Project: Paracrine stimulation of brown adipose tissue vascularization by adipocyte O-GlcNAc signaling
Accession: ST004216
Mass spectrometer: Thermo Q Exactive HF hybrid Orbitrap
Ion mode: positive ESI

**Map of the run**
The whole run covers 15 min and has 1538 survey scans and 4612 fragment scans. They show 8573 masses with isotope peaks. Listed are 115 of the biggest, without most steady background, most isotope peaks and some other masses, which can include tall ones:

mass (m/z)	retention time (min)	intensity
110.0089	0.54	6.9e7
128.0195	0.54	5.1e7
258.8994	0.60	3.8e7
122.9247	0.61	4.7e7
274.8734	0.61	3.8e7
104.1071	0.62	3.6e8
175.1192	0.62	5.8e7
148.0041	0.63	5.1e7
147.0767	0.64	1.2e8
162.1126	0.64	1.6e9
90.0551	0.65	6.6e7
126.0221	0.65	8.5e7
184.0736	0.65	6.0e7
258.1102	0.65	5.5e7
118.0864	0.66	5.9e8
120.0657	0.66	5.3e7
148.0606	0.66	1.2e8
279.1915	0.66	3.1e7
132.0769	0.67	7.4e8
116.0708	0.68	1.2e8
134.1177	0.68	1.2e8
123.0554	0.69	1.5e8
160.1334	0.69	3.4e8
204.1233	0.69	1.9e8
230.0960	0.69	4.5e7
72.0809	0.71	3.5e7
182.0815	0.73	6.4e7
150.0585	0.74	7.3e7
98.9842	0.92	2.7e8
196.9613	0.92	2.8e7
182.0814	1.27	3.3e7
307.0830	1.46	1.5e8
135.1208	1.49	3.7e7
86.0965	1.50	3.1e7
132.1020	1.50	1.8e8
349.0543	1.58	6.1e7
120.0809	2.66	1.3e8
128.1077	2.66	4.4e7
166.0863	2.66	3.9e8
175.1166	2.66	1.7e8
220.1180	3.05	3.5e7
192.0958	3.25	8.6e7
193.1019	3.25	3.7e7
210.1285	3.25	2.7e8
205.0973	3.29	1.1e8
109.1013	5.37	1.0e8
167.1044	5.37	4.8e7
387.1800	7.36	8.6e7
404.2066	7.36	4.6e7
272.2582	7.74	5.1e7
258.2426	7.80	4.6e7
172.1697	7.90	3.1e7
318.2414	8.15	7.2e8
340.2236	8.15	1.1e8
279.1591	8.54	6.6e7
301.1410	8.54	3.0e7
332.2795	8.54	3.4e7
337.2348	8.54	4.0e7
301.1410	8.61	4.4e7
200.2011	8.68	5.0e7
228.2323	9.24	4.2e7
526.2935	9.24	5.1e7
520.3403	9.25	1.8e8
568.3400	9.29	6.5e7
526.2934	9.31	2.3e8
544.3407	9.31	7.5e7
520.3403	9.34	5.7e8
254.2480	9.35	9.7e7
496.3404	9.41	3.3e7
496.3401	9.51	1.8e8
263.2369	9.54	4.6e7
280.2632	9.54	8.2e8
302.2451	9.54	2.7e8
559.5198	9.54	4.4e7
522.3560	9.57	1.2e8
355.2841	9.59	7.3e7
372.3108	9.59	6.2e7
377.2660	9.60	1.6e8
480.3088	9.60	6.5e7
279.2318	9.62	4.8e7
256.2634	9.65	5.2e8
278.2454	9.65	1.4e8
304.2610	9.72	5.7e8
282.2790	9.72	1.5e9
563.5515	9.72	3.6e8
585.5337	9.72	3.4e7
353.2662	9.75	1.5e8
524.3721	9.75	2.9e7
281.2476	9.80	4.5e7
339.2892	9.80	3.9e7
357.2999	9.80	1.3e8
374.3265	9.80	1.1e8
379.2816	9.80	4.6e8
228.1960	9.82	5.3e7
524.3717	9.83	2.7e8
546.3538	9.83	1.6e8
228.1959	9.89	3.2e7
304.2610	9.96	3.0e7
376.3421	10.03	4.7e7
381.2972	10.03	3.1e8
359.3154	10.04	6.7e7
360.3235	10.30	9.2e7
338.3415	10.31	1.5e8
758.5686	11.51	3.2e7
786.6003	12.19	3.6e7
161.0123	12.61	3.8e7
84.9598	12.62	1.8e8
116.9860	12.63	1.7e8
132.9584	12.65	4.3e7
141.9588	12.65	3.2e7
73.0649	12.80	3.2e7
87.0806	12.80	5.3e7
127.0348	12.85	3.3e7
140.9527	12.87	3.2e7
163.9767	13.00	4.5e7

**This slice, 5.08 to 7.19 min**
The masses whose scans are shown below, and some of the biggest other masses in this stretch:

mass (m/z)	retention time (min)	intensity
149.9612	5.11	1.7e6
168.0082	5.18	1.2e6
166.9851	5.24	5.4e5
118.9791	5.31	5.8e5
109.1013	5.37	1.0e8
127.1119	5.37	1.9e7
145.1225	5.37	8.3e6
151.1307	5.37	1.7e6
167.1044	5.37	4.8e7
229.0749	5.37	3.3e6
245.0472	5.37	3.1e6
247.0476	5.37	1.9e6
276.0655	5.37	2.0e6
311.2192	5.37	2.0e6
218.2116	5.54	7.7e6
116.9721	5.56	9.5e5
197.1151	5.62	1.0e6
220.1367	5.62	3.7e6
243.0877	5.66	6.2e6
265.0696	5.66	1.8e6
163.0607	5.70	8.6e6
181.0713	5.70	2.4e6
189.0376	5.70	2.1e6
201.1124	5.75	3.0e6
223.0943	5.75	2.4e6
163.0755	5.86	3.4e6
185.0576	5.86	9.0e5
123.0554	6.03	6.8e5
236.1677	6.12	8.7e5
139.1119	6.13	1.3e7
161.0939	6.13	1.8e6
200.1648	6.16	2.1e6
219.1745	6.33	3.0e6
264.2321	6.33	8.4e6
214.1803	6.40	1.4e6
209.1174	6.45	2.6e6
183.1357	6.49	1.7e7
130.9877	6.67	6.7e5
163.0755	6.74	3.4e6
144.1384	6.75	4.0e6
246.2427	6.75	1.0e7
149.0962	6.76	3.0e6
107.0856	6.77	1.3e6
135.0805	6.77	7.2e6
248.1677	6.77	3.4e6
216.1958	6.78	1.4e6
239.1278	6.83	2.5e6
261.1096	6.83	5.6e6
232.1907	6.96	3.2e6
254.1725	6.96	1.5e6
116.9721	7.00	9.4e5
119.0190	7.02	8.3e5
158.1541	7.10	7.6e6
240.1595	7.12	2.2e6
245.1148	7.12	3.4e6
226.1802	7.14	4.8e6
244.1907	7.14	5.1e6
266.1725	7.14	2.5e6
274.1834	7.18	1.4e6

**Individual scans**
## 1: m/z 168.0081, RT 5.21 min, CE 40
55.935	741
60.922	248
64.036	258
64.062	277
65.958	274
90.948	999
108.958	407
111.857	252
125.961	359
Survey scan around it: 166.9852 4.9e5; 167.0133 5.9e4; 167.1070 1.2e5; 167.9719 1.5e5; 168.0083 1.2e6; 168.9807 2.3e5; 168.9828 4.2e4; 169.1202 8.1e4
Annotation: Reads as inorganic or metal-containing ion.

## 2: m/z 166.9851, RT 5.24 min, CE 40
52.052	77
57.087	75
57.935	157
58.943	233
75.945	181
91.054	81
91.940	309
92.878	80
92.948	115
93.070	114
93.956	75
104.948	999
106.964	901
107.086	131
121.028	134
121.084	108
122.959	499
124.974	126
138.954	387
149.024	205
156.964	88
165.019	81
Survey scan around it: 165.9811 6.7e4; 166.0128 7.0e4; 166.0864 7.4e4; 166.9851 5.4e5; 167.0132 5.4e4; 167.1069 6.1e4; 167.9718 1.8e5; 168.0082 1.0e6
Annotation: Reads as inorganic or metal-containing ion.

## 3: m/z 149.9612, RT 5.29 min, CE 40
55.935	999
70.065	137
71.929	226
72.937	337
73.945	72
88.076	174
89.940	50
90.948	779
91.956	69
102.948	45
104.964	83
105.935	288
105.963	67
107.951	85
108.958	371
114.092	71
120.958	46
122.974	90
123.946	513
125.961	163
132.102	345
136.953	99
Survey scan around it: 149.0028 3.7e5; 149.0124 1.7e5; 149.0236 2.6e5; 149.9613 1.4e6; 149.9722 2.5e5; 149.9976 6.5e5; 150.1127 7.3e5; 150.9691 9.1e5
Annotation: Reads as inorganic or metal-containing ion. The spectrum may be mixed.

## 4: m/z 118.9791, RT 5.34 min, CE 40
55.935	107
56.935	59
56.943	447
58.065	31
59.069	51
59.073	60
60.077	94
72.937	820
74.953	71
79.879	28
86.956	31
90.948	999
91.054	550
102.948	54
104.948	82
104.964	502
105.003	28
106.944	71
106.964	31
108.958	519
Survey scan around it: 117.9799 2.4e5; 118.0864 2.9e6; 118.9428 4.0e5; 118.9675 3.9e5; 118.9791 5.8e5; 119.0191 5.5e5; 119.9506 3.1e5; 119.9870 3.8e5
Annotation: Reads as inorganic or metal-containing ion. The spectrum may be mixed.

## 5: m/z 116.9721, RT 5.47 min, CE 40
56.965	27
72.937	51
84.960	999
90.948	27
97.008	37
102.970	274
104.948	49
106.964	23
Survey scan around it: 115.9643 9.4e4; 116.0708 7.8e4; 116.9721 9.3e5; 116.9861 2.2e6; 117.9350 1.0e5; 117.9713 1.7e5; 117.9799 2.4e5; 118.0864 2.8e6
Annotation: Reads as inorganic or metal-containing ion. The spectrum may be mixed.

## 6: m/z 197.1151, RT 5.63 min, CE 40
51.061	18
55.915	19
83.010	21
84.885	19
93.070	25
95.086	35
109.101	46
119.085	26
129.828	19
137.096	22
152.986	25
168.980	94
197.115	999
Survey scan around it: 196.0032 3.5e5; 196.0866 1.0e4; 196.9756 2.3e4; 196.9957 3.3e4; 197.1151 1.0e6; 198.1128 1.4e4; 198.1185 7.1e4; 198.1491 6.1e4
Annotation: Formula: undetermined. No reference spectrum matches.

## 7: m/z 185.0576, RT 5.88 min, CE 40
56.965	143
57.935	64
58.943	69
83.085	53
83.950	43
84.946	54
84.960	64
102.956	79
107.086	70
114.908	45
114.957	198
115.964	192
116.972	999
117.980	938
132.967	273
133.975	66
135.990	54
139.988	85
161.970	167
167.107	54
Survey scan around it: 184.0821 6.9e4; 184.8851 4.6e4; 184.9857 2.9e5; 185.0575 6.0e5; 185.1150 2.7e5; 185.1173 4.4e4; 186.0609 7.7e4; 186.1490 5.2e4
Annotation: The ion is C10H10NaO2+. Another ion of the same compound would help confirm this. Some main peaks are unassigned, so the spectrum may be mixed. The spectrum may be mixed.

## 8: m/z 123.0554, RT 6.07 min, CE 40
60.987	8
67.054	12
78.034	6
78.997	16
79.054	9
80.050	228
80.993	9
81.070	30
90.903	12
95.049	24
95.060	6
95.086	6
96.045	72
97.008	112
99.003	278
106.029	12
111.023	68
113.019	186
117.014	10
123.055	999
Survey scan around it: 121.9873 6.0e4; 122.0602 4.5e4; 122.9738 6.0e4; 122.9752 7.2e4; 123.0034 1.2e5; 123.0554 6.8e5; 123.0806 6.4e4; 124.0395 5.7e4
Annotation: Likely Nicotinamide, NC(=O)c1cccnc1 (C6H6N2O, [M+H]+).

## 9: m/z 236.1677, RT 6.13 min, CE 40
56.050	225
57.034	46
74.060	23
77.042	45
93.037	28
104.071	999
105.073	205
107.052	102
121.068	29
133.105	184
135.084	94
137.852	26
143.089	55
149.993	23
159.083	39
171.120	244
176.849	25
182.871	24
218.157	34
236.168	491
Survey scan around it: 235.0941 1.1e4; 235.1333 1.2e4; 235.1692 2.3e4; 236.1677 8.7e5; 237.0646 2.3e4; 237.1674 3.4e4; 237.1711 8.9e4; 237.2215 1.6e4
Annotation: Tentative formulas, best first: C11H26NO2S+, score 0.90. The first would be C11H25NO2S as [M+H]+. Assuming C11H26NO2S+: assigned product ions: 171.120 C10H19S+, 143.089 C8H15S+, 135.084 C6H15OS+, 133.105 C7H17S+, 107.052 C4H11OS+, 104.071 C4H10NO2+, 77.042 C3H9S+, 57.034 C3H5O+, 56.050 C3H6N+. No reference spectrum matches.

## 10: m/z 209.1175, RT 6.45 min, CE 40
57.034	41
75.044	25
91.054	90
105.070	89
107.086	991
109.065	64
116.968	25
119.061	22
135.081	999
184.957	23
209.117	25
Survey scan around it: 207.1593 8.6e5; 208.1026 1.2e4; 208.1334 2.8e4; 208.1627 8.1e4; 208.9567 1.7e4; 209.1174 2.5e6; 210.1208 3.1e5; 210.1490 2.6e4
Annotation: The ion is C12H17O3+.
Peaks: m/z 209.117 precursor | m/z 135.081 C9H11O+ (C3H6O2 lost) | m/z 109.065 C7H9O+ | m/z 107.086 C8H11+ | m/z 105.070 C8H9+ | m/z 91.054 C7H7+ | m/z 57.034 C3H5O+

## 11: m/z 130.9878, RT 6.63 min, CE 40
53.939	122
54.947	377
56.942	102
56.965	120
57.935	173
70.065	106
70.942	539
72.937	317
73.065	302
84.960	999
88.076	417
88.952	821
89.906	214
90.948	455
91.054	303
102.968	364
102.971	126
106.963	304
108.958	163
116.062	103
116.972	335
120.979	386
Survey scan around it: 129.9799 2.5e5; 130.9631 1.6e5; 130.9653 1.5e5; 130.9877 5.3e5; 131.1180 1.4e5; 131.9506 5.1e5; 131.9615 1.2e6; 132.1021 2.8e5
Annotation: Reads as inorganic or metal-containing ion. The spectrum may be mixed.

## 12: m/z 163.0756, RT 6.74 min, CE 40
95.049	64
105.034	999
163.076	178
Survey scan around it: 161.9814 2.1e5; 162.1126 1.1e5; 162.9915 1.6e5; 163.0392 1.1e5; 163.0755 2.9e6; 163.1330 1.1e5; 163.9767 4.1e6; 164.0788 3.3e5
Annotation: The ion is C10H11O2+. Possibly formed in the source.
Peaks: m/z 163.076 precursor | m/z 105.034 C7H5O+ (C3H6O lost) | m/z 95.049 C6H7O+ (C4H4O lost)

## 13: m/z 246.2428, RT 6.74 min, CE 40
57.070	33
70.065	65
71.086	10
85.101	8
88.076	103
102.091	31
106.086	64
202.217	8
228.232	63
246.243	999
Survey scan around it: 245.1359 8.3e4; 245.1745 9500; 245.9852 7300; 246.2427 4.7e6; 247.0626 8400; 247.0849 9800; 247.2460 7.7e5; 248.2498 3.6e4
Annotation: The ion is C14H32NO2+.
Peaks: m/z 246.243 precursor | m/z 228.232 C14H30NO+ (H2O lost) | m/z 202.217 C12H28NO+ (C2H4O lost) | m/z 85.101 C6H13+ | m/z 71.086 C5H11+ | m/z 57.070 C4H9+

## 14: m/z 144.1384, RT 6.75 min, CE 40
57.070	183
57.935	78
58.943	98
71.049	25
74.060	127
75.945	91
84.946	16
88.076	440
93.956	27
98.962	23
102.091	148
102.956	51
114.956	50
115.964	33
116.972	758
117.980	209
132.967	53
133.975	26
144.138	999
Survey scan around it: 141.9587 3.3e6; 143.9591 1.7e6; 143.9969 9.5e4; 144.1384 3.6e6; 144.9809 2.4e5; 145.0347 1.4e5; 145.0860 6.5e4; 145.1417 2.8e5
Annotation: The ion is C8H18NO+.

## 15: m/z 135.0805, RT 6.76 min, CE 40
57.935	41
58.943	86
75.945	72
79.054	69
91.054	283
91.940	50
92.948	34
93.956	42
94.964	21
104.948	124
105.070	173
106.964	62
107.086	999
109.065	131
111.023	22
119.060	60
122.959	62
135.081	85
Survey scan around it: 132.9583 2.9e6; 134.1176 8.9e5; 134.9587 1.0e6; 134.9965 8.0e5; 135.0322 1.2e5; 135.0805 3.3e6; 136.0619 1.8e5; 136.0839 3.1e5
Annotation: The ion is C9H11O+. Class: Benzene and substituted derivatives.
Peaks: m/z 135.081 precursor | m/z 109.065 C7H9O+ (C2H2 lost) | m/z 107.086 C8H11+ (CO lost) | m/z 105.070 C8H9+ (CH2O lost) | m/z 91.054 C7H7+ (C2H4O lost) | m/z 79.054 C6H7+ (C3H4O lost)
Possible structures for C9H10O [M+H]+ (probability): 2,4-Dimethylbenzaldehyde, Cc1ccc(C=O)c(C)c1, p=0.08 | 3,4-Dimethylbenzaldehyde, Cc1ccc(C=O)cc1C, p=0.08 | 3,5-Dimethylbenzaldehyde, Cc1cc(C)cc(C=O)c1, p=0.05 | other, p=0.79

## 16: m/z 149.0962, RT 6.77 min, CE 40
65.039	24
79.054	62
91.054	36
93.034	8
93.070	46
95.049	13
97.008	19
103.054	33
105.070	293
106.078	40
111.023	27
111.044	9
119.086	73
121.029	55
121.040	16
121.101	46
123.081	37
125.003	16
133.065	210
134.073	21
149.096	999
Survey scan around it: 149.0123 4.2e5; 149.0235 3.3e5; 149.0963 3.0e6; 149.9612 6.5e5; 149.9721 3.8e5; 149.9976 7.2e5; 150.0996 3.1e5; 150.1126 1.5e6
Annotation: The ion is C10H13O+.
Peaks: m/z 149.096 precursor | m/z 133.065 C9H9O+ (CH4 lost) | m/z 123.081 C8H11O+ (C2H2 lost) | m/z 121.101 C9H13+ (CO lost) | m/z 119.086 C9H11+ (CH2O lost) | m/z 106.078 C8H10+• | m/z 105.070 C8H9+ (C2H4O lost) | m/z 103.054 C8H7+ (C2H6O lost) | m/z 95.049 C6H7O+ (C4H6 lost) | m/z 93.070 C7H9+ (C3H4O lost) | m/z 91.054 C7H7+ (C3H6O lost) | m/z 79.054 C6H7+ (C4H6O lost) | m/z 65.039 C5H5+ (C5H8O lost)

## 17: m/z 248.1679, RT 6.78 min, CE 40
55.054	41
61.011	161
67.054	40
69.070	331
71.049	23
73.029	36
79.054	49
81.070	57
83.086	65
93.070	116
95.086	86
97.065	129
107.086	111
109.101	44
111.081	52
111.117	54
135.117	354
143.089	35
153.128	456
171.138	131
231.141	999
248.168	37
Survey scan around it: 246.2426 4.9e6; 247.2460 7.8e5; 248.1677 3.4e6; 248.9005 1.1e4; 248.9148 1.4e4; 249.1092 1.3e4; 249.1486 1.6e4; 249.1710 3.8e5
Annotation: The ion is C12H26NO2S+.
Peaks: m/z 248.168 precursor | m/z 231.141 C12H23O2S+ (NH3 lost) | m/z 171.138 C10H19O2+ (C2H7NS lost) | m/z 153.128 C10H17O+ | m/z 135.117 C10H15+ | m/z 111.117 C8H15+ | m/z 111.081 C7H11O+ | m/z 109.101 C8H13+ | m/z 107.086 C8H11+ | m/z 97.065 C6H9O+ | m/z 95.086 C7H11+ | m/z 93.070 C7H9+ | m/z 83.086 C6H11+ | m/z 81.070 C6H9+ | m/z 79.054 C6H7+ | m/z 69.070 C5H9+ | m/z 61.011 C2H5S+ | m/z 55.054 C4H7+

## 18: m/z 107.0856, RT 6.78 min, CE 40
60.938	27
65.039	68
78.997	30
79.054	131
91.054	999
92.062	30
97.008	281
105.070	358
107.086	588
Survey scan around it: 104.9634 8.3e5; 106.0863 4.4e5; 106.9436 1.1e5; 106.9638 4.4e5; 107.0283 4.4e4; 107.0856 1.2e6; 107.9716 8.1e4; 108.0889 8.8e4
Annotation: Elutes with scan 17, which has this ion among its fragments, so it may be a piece formed before the scan. Going by this scan only: The ion is C8H11+.
Peaks: m/z 107.086 precursor | m/z 91.054 C7H7+ (CH4 lost) | m/z 79.054 C6H7+ (C2H4 lost) | m/z 65.039 C5H5+ (C3H6 lost)
Possible structures for C8H12O [M+H-H2O]+ (probability): 2,5-dimethylcyclohexa-2,4-dien-1-ol, CC1=CC=C(C)C(O)C1, p=0.07 | 1,5-dimethylcyclohexa-2,4-dien-1-ol, CC1=CC=CC(C)(O)C1, p=0.06 | 1,4-dimethylcyclohexa-2,4-dien-1-ol, CC1=CCC(C)(O)C=C1, p=0.05 | other, p=0.82

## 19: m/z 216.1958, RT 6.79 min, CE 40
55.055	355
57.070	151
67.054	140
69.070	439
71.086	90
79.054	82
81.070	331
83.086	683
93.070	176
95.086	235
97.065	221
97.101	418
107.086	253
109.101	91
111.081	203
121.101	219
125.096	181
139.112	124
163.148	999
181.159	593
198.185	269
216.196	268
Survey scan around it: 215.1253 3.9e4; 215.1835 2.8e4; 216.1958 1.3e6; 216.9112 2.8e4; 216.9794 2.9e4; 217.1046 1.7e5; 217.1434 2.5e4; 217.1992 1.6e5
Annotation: The ion is C12H26NO2+. Class: Fatty Acyls.
Peaks: m/z 216.196 precursor | m/z 198.185 C12H24NO+ (H2O lost) | m/z 181.159 C12H21O+ (H2O + NH3 lost) | m/z 163.148 C12H19+ (2 H2O + NH3 lost) | m/z 139.112 C9H15O+ | m/z 121.101 C9H13+ | m/z 111.081 C7H11O+ | m/z 109.101 C8H13+ | m/z 107.086 C8H11+ | m/z 97.101 C7H13+ | m/z 97.065 C6H9O+ | m/z 95.086 C7H11+ | m/z 93.070 C7H9+ | m/z 83.086 C6H11+ | m/z 81.070 C6H9+ | m/z 79.054 C6H7+ | m/z 71.086 C5H11+ | m/z 69.070 C5H9+ | m/z 67.054 C5H7+ | m/z 57.070 C4H9+ | m/z 55.055 C4H7+

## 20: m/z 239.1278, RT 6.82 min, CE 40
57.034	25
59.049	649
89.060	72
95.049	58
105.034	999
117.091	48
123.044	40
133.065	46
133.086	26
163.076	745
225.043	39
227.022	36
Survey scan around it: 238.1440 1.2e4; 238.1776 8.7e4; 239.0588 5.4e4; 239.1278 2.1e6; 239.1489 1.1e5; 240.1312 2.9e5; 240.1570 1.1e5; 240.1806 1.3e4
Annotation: C13H19O4+; most likely C13H18O4 as [M+H]+. No structure assigned.
Peaks: m/z 163.076 C10H11O2+ (C3H8O2 lost) | m/z 133.065 C9H9O+ | m/z 117.091 C6H13O2+ | m/z 105.034 C7H5O+ | m/z 95.049 C6H7O+ | m/z 89.060 C4H9O2+ | m/z 59.049 C3H7O+
Possible structures for C13H18O4 [M+H]+ (probability): 2-[2-(2-methoxyethoxy)ethoxy]-1-phenylethanone, COCCOCCOCC(=O)c1ccccc1, p=0.14 | 1-(2-hydroxypropoxy)propan-2-yl benzoate, CC(O)COCC(C)OC(=O)c1ccccc1, p=0.09 | other, p=0.77

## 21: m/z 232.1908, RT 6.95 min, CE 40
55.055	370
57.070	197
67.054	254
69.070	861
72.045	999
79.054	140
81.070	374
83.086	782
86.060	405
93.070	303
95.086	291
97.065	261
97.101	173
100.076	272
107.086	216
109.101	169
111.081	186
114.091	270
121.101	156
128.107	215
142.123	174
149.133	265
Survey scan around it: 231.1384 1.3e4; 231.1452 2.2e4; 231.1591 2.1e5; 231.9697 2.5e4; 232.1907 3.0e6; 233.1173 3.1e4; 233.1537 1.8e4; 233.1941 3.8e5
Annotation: C12H26NO3+; most likely C12H25NO3 as [M+H]+. No structure assigned.
Peaks: m/z 149.133 C11H17+ | m/z 142.123 C8H16NO+ (C4H10O2 lost) | m/z 128.107 C7H14NO+ | m/z 121.101 C9H13+ | m/z 114.091 C6H12NO+ | m/z 111.081 C7H11O+ | m/z 109.101 C8H13+ | m/z 107.086 C8H11+ | m/z 100.076 C5H10NO+ | m/z 97.101 C7H13+ | m/z 97.065 C6H9O+ | m/z 95.086 C7H11+ | m/z 93.070 C7H9+ | m/z 86.060 C4H8NO+ | m/z 83.086 C6H11+ | m/z 81.070 C6H9+ | m/z 79.054 C6H7+ | m/z 72.045 C3H6NO+ | m/z 69.070 C5H9+ | m/z 67.054 C5H7+ | m/z 57.070 C4H9+ | m/z 55.055 C4H7+

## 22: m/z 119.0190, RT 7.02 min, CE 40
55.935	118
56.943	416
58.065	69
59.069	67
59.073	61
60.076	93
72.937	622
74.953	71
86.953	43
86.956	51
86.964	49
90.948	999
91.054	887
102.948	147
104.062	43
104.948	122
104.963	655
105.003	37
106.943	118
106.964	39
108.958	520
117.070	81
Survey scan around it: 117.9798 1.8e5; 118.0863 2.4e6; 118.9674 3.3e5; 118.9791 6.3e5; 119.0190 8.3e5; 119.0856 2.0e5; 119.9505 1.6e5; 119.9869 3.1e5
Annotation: Reads as inorganic or metal-containing ion. The spectrum may be mixed.

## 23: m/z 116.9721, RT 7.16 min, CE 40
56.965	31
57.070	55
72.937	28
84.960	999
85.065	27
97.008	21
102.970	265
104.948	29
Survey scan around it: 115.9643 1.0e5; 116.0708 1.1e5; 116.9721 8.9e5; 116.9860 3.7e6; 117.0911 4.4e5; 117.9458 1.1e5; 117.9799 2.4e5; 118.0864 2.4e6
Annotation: Reads as inorganic or metal-containing ion. The spectrum may be mixed.

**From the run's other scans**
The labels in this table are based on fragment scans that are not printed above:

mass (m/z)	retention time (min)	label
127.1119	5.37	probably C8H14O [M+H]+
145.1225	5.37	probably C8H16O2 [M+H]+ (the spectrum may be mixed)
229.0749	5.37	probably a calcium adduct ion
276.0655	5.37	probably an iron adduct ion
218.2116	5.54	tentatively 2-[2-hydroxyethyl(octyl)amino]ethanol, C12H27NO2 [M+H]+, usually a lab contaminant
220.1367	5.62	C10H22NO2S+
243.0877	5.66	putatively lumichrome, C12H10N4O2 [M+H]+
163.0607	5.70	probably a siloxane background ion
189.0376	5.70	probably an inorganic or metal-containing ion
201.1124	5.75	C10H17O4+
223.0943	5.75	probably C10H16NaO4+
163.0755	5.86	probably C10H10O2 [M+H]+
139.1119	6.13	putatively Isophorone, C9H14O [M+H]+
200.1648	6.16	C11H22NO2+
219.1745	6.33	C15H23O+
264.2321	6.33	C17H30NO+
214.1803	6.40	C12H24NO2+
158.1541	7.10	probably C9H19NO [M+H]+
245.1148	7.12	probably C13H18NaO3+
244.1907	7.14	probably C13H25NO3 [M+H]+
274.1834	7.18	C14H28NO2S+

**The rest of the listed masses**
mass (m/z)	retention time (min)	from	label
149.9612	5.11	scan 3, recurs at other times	probably an inorganic or metal-containing ion (perhaps background, or a peak's tail)
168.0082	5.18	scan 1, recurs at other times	probably an inorganic or metal-containing ion (perhaps background, or a peak's tail)
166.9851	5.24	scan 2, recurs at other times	probably an inorganic or metal-containing ion (perhaps background, or a peak's tail)
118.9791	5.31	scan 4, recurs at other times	probably an inorganic or metal-containing ion (perhaps background, or a peak's tail)
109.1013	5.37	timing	probably [M+H-2H2O]+ of the molecule that gives 145.1225 (C8H16O2)
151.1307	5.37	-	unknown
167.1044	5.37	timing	probably [M+Na]+ of the molecule that gives 145.1225 (C8H16O2)
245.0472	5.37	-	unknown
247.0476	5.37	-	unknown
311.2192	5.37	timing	probably [2M+Na]+ of the molecule that gives 145.1225 (C8H16O2)
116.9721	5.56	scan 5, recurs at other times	probably an inorganic or metal-containing ion (perhaps background, or a peak's tail)
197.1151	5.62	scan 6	unknown
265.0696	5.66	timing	probably [M+Na]+ of the molecule that gives 243.0877 (putatively lumichrome)
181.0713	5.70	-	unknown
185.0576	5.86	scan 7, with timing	probably [M+Na]+ of the molecule that gives 163.0755 (C10H10O2)
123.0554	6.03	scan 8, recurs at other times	likely Nicotinamide, C6H6N2O [M+H]+ (perhaps background, or a peak's tail)
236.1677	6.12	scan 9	unknown
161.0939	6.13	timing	probably [M+Na]+ of the molecule that gives 139.1119 (putatively Isophorone)
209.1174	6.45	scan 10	C12H17O3+
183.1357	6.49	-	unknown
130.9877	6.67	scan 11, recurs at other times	probably an inorganic or metal-containing ion (perhaps background, or a peak's tail)
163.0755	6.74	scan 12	C10H11O2+
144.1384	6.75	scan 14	probably C8H18NO+
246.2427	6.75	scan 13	C14H32NO2+
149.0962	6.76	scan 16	C10H13O+
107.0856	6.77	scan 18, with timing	C8H11+, probably an in-source fragment of the molecule that gives 248.1677 (C12H26NO2S+)
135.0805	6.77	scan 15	C9H11O+
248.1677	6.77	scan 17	C12H26NO2S+
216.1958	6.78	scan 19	C12H26NO2+
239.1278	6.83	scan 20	probably C13H18O4 [M+H]+
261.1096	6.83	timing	probably [M+Na]+ of the molecule that gives 239.1278 (C13H18O4)
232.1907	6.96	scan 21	probably C12H25NO3 [M+H]+
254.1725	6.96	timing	probably [M+Na]+ of the molecule that gives 232.1907 (C12H25NO3)
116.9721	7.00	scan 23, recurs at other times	probably an inorganic or metal-containing ion (perhaps background, or a peak's tail)
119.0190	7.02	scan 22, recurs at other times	probably an inorganic or metal-containing ion (perhaps background, or a peak's tail)
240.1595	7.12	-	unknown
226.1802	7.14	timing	probably [M+H-H2O]+ of the molecule that gives 244.1907 (C13H25NO3)
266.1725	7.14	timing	probably [M+Na]+ of the molecule that gives 244.1907 (C13H25NO3)

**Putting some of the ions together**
- At 5.37 min, 4 masses probably come from one molecule, C8H16O2: 145.1225 [M+H]+, 167.1044 [M+Na]+, 109.1013 [M+H-2H2O]+ and 311.2192 [2M+Na]+.
- At 5.66 min, 2 masses probably come from one molecule, putatively lumichrome (C12H10N4O2): 243.0877 [M+H]+ and 265.0696 [M+Na]+.
- At 5.86 min, 2 masses probably come from one molecule, C10H10O2: 163.0755 [M+H]+ and 185.0576 [M+Na]+.
- At 6.13 min, 2 masses probably come from one molecule, putatively Isophorone (C9H14O): 139.1119 [M+H]+ and 161.0939 [M+Na]+.
- At 6.83 min, 2 masses probably come from one molecule, C13H18O4: 239.1278 [M+H]+ and 261.1096 [M+Na]+.
- At 6.96 min, 2 masses probably come from one molecule, C12H25NO3: 232.1907 [M+H]+ and 254.1725 [M+Na]+.
- At 7.14 min, 3 masses probably come from one molecule, C13H25NO3: 244.1907 [M+H]+, 266.1725 [M+Na]+ and 226.1802 [M+H-H2O]+.